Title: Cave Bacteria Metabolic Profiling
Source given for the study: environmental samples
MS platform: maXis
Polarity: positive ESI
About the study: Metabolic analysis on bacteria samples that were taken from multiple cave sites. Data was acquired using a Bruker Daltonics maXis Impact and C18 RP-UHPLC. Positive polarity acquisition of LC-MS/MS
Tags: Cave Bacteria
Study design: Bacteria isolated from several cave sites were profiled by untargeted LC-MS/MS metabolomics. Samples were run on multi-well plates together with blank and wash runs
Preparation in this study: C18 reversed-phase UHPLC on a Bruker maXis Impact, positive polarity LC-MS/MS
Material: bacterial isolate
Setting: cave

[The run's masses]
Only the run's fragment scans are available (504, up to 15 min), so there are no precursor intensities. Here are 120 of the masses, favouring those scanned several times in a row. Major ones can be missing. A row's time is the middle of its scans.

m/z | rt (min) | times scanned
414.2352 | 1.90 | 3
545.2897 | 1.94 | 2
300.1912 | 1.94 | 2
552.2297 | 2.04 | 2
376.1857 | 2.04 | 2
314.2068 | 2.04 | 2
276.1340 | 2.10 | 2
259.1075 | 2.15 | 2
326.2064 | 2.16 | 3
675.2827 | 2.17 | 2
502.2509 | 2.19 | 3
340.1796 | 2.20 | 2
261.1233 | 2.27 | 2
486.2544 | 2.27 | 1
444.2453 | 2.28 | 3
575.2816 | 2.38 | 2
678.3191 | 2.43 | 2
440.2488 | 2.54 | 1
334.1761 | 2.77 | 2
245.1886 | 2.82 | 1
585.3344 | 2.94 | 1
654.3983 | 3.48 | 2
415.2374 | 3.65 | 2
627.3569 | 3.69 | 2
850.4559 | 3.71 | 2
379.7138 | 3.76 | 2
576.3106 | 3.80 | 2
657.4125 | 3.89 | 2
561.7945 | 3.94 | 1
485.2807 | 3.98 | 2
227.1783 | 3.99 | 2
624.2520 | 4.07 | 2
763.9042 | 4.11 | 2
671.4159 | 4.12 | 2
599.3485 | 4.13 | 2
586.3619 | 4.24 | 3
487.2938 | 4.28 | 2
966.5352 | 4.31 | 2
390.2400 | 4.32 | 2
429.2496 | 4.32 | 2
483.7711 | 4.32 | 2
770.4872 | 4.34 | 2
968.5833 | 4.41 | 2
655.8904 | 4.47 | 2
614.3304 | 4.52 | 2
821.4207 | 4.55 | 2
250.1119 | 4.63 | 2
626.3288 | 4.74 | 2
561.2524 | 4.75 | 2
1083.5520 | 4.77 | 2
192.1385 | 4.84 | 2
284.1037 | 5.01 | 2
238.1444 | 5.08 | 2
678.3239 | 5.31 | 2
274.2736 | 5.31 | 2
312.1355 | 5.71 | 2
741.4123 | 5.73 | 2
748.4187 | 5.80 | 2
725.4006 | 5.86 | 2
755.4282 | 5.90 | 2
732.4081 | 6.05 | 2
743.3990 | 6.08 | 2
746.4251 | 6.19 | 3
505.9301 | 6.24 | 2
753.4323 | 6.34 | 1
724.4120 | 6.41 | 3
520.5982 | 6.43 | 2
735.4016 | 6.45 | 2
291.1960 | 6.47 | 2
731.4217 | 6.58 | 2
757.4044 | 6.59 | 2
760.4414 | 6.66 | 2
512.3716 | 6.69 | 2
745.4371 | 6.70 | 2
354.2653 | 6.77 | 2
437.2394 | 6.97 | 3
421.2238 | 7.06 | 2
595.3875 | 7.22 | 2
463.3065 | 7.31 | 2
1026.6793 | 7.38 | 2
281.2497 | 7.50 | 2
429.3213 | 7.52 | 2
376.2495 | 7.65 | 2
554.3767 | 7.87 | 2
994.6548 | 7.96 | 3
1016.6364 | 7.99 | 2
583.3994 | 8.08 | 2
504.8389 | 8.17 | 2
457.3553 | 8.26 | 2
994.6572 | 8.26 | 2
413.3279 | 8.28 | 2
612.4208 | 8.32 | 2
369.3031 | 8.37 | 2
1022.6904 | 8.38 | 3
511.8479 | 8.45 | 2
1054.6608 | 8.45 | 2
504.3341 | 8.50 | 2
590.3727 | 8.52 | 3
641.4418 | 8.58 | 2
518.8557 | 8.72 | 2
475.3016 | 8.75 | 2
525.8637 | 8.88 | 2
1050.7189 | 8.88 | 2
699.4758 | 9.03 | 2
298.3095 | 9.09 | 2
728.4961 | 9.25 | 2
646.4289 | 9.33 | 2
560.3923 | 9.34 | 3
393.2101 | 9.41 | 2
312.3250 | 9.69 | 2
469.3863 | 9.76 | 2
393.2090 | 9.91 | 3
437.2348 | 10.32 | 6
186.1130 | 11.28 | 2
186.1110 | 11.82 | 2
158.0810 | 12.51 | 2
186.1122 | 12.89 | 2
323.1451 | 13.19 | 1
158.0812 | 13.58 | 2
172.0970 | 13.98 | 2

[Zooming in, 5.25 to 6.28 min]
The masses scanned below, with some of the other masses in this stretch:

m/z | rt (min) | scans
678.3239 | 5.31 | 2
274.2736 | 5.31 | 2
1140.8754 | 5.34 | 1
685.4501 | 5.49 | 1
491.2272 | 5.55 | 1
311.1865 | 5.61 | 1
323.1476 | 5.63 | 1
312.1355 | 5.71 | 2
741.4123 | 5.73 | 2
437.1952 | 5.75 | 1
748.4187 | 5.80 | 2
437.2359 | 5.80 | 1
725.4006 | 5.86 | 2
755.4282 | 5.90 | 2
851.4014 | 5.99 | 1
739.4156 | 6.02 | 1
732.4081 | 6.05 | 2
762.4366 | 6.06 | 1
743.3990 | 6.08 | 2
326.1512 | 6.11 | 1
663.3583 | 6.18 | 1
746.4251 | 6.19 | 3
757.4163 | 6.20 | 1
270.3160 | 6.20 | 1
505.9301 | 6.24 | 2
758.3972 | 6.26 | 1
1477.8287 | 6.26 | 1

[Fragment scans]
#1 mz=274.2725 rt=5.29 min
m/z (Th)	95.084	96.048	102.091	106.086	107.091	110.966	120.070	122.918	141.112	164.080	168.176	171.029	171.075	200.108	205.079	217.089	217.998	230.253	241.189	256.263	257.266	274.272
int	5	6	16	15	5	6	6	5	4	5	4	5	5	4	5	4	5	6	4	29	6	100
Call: Assigned ions: 256.263 C16H34NO+, 106.086 C4H12NO2+, 102.091 C5H12NO+, 95.084 C7H11+. Ion formula probably C16H36NO2+.

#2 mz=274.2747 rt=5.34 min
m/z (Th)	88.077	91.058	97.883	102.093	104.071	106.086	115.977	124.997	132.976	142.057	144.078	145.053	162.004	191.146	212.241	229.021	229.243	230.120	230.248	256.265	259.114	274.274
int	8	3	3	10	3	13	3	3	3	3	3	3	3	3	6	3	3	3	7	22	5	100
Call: Assigned ions: 256.265 C16H34NO+, 106.086 C4H12NO2+, 102.093 C5H12NO+. Ion formula probably C16H36NO2+.

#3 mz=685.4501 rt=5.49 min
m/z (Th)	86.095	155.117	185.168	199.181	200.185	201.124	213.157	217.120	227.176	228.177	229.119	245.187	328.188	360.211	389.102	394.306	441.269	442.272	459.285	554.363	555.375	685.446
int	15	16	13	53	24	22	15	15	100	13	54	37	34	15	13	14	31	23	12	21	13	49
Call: Ion formula probably C33H61N6O9+.
Chance of each structure for C33H60N6O9 [M+H]+: CCC(C)C(NC(=O)C(CC(C)C)NC(=O)C(NC(=O)C(CCC(=O)O)NC(=O)C(N)CC(C)C)C(C)C)C(=O)NC(C(=O)O)C(C)C (9%) | CCC(C)C(N)C(=O)NC(C(=O)NC(CCCCNC(=O)CCC(=O)O)C(=O)NC(C(=O)NC(C(=O)O)C(C)CC)C(C)C)C(C)CC (in silico) (5%) | CCC(C)C(NC(=O)C(NC(=O)C(NC(=O)C(CC(C)C)NC(=O)C(CC(=O)O)NC(=O)C(N)CC(C)C)C(C)C)C(C)CC)C(=O)O (in silico) (3%) | other (83%)

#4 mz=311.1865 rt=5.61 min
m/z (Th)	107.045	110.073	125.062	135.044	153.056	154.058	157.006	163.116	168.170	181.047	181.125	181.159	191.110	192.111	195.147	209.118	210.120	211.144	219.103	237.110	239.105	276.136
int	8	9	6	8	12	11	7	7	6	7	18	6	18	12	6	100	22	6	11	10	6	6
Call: Ion formula probably C17H27O5+. This scan alone may not settle the call.

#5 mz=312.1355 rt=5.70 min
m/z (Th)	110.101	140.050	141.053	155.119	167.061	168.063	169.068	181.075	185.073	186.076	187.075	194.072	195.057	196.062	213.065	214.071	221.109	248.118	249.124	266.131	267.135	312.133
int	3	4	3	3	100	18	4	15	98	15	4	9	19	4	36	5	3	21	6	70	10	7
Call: Fragments: 266.131 C16H16N3O+, 185.073 C11H9N2O+, 167.061 C11H7N2+. Tentatively CC(C)C(NC(=O)c1cc2c(cn1)[nH]c1ccccc12)C(=O)O (C17H17N3O3, [M+H]+).
Chance of each structure for C17H17N3O3 [M+H]+: CC(C)C(NC(=O)c1cc2c(cn1)[nH]c1ccccc12)C(=O)O (57%) | CC(C)C(NC(=O)c1nccc2c1[nH]c1ccccc12)C(=O)O (in silico) (5%) | other (38%)

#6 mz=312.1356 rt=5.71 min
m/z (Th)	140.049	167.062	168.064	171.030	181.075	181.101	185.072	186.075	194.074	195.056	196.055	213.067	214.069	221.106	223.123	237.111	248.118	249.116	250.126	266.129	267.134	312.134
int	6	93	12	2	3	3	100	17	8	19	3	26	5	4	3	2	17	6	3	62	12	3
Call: Fragments: 266.129 C16H16N3O+, 213.067 C12H9N2O2+, 185.072 C11H9N2O+, 167.062 C11H7N2+. Tentatively CC(C)C(NC(=O)c1cc2c(cn1)[nH]c1ccccc12)C(=O)O (C17H17N3O3, [M+H]+).
Chance of each structure for C17H17N3O3 [M+H]+: CC(C)C(NC(=O)c1cc2c(cn1)[nH]c1ccccc12)C(=O)O (58%) | CC(C)C(NC(=O)c1nccc2c1[nH]c1ccccc12)C(=O)O (in silico) (5%) | other (37%)

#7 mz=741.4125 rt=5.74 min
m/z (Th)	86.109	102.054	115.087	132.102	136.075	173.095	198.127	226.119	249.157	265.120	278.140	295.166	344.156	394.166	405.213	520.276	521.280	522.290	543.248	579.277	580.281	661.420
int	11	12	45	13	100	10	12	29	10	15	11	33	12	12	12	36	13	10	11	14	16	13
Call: Small ions: 115.087 C5H11N2O+, 102.054 C4H8NO2+.

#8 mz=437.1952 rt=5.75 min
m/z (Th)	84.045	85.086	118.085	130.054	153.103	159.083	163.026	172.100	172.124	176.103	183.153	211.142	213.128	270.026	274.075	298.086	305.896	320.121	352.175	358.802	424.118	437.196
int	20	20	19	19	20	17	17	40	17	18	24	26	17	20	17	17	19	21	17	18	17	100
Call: Ion formula probably C24H30NaO6+. This ion alone may not settle the call.

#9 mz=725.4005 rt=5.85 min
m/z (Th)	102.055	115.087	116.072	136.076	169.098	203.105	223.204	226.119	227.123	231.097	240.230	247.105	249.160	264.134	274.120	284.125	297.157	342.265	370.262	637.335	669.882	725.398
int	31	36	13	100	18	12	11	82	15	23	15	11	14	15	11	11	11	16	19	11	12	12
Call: Small ions: 116.072 C5H10NO2+, 115.087 C5H11N2O+, 102.055 C4H8NO2+.

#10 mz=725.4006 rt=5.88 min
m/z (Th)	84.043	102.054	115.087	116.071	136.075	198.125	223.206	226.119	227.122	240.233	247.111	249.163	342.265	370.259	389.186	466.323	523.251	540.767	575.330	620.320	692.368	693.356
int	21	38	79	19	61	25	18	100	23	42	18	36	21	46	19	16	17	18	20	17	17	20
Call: Small ions: 116.071 C5H10NO2+, 115.087 C5H11N2O+, 102.054 C4H8NO2+.

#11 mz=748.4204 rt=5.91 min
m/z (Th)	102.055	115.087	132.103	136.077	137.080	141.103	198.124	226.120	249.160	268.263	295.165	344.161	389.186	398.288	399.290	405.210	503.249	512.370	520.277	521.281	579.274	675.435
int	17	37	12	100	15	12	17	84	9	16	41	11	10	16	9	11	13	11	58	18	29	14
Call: Small ions: 115.087 C5H11N2O+, 102.055 C4H8NO2+.

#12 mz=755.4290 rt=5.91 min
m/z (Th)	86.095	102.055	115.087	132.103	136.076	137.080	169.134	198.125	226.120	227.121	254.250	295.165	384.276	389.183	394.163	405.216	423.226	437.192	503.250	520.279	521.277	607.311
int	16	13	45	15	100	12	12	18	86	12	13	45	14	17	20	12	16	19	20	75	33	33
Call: Small ions: 115.087 C5H11N2O+, 102.055 C4H8NO2+, 86.095 C5H12N+. Possible markers: 86.095 (leucine or isoleucine immonium).

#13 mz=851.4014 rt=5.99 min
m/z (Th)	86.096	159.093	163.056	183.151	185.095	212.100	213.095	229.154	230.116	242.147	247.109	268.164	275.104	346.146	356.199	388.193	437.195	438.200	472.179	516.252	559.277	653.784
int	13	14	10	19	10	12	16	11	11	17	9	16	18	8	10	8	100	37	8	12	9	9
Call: Small ions: 86.096 C5H12N+.

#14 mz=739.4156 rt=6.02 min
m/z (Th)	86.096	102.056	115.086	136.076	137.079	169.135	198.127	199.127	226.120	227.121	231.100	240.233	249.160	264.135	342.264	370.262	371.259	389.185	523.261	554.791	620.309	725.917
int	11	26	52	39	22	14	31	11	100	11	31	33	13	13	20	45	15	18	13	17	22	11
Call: Small ions: 115.086 C5H11N2O+, 102.056 C4H8NO2+, 86.096 C5H12N+.

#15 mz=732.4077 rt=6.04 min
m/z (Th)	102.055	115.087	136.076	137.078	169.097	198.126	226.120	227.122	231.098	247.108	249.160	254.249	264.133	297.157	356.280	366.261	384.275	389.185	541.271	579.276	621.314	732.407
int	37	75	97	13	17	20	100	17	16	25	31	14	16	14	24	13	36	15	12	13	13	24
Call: Small ions: 115.087 C5H11N2O+, 102.055 C4H8NO2+.

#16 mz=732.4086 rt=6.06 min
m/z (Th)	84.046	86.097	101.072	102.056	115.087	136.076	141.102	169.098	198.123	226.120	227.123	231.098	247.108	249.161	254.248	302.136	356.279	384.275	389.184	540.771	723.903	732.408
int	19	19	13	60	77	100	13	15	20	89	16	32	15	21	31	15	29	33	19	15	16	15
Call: Small ions: 115.087 C5H11N2O+, 102.056 C4H8NO2+, 101.072 C4H9N2O+, 86.097 C5H12N+, 84.046 C4H6NO+. Possible markers: 86.097 (leucine or isoleucine immonium), 84.046 (glutamate or glutamine fragment).

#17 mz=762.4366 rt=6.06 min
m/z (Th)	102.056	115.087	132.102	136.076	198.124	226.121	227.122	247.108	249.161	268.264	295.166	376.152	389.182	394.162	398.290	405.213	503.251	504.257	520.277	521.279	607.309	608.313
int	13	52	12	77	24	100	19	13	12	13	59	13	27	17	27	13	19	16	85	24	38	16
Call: Small ions: 115.087 C5H11N2O+, 102.056 C4H8NO2+.

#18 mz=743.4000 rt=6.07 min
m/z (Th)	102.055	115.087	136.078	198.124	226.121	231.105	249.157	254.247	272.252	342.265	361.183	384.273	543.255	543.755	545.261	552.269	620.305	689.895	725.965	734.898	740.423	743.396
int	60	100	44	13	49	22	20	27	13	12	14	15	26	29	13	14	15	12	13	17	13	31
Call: Small ions: 115.087 C5H11N2O+, 102.055 C4H8NO2+.

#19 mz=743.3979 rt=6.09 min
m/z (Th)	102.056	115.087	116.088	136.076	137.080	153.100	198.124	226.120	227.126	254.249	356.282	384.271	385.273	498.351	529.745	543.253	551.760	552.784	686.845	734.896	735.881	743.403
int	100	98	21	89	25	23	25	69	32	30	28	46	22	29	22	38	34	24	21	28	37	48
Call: Small ions: 115.087 C5H11N2O+, 102.056 C4H8NO2+.

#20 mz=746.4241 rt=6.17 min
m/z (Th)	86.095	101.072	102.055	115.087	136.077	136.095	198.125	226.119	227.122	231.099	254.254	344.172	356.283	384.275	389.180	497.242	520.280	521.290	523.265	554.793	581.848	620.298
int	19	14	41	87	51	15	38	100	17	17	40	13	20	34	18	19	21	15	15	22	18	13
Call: Small ions: 136.095 C5H14NO3+, 115.087 C5H11N2O+, 102.055 C4H8NO2+, 101.072 C4H9N2O+, 86.095 C5H12N+. Possible markers: 86.095 (leucine or isoleucine immonium).

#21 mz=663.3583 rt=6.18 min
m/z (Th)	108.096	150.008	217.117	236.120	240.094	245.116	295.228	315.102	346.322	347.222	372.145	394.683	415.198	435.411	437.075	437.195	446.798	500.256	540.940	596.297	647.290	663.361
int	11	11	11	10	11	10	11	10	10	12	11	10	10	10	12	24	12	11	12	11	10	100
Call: The ion is C30H56NaO14+. This ion alone may not settle the call.

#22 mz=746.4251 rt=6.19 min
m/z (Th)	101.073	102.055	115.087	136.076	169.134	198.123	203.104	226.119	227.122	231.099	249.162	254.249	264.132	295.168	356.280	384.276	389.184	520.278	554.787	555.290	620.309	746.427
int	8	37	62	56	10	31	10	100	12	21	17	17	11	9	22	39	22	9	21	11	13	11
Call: Small ions: 115.087 C5H11N2O+, 102.055 C4H8NO2+, 101.073 C4H9N2O+.

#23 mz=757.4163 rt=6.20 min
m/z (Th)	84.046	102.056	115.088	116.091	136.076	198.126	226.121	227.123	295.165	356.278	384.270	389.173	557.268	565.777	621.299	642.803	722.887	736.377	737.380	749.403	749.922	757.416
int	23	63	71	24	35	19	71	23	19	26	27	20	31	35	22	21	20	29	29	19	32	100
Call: Small ions: 115.088 C5H11N2O+, 102.056 C4H8NO2+, 84.046 C4H6NO+. Possible markers: 84.046 (glutamate or glutamine fragment).

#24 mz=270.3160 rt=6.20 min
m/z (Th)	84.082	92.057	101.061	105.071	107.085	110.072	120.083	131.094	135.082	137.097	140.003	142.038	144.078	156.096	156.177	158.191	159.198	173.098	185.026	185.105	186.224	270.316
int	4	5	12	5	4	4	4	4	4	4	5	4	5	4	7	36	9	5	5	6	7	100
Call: Ion formula probably C18H40N+.

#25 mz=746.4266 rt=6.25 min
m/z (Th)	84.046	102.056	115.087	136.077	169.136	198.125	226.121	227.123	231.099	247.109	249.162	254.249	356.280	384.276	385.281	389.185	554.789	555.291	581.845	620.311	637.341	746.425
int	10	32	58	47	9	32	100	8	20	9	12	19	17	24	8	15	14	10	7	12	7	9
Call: Small ions: 115.087 C5H11N2O+, 102.056 C4H8NO2+, 84.046 C4H6NO+.

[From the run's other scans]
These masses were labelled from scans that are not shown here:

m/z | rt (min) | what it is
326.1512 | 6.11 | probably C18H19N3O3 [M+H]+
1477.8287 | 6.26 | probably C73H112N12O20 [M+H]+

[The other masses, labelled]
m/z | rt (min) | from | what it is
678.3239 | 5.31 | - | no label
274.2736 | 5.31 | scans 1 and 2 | tentatively C16H36NO2+
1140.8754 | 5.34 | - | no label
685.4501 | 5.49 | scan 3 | tentatively C33H61N6O9+
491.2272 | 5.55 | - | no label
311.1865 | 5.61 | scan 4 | tentatively C17H27O5+
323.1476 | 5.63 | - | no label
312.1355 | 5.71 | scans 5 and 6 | tentatively CC(C)C(NC(=O)c1cc2c(cn1)[nH]c1ccccc12)C(=O)O, C17H17N3O3 [M+H]+
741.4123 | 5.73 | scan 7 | no label
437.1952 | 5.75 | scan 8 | tentatively C24H30NaO6+
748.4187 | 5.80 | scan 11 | no label
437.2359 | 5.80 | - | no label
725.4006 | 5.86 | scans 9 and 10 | no label
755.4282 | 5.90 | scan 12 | no label
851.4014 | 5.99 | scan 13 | no label
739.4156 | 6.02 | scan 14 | no label
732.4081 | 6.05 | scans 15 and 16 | no label
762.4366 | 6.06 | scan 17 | no label
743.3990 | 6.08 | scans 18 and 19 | no label
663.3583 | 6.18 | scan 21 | probably C30H56NaO14+
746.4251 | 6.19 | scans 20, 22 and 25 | no label
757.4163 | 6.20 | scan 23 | no label
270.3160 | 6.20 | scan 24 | tentatively C18H40N+
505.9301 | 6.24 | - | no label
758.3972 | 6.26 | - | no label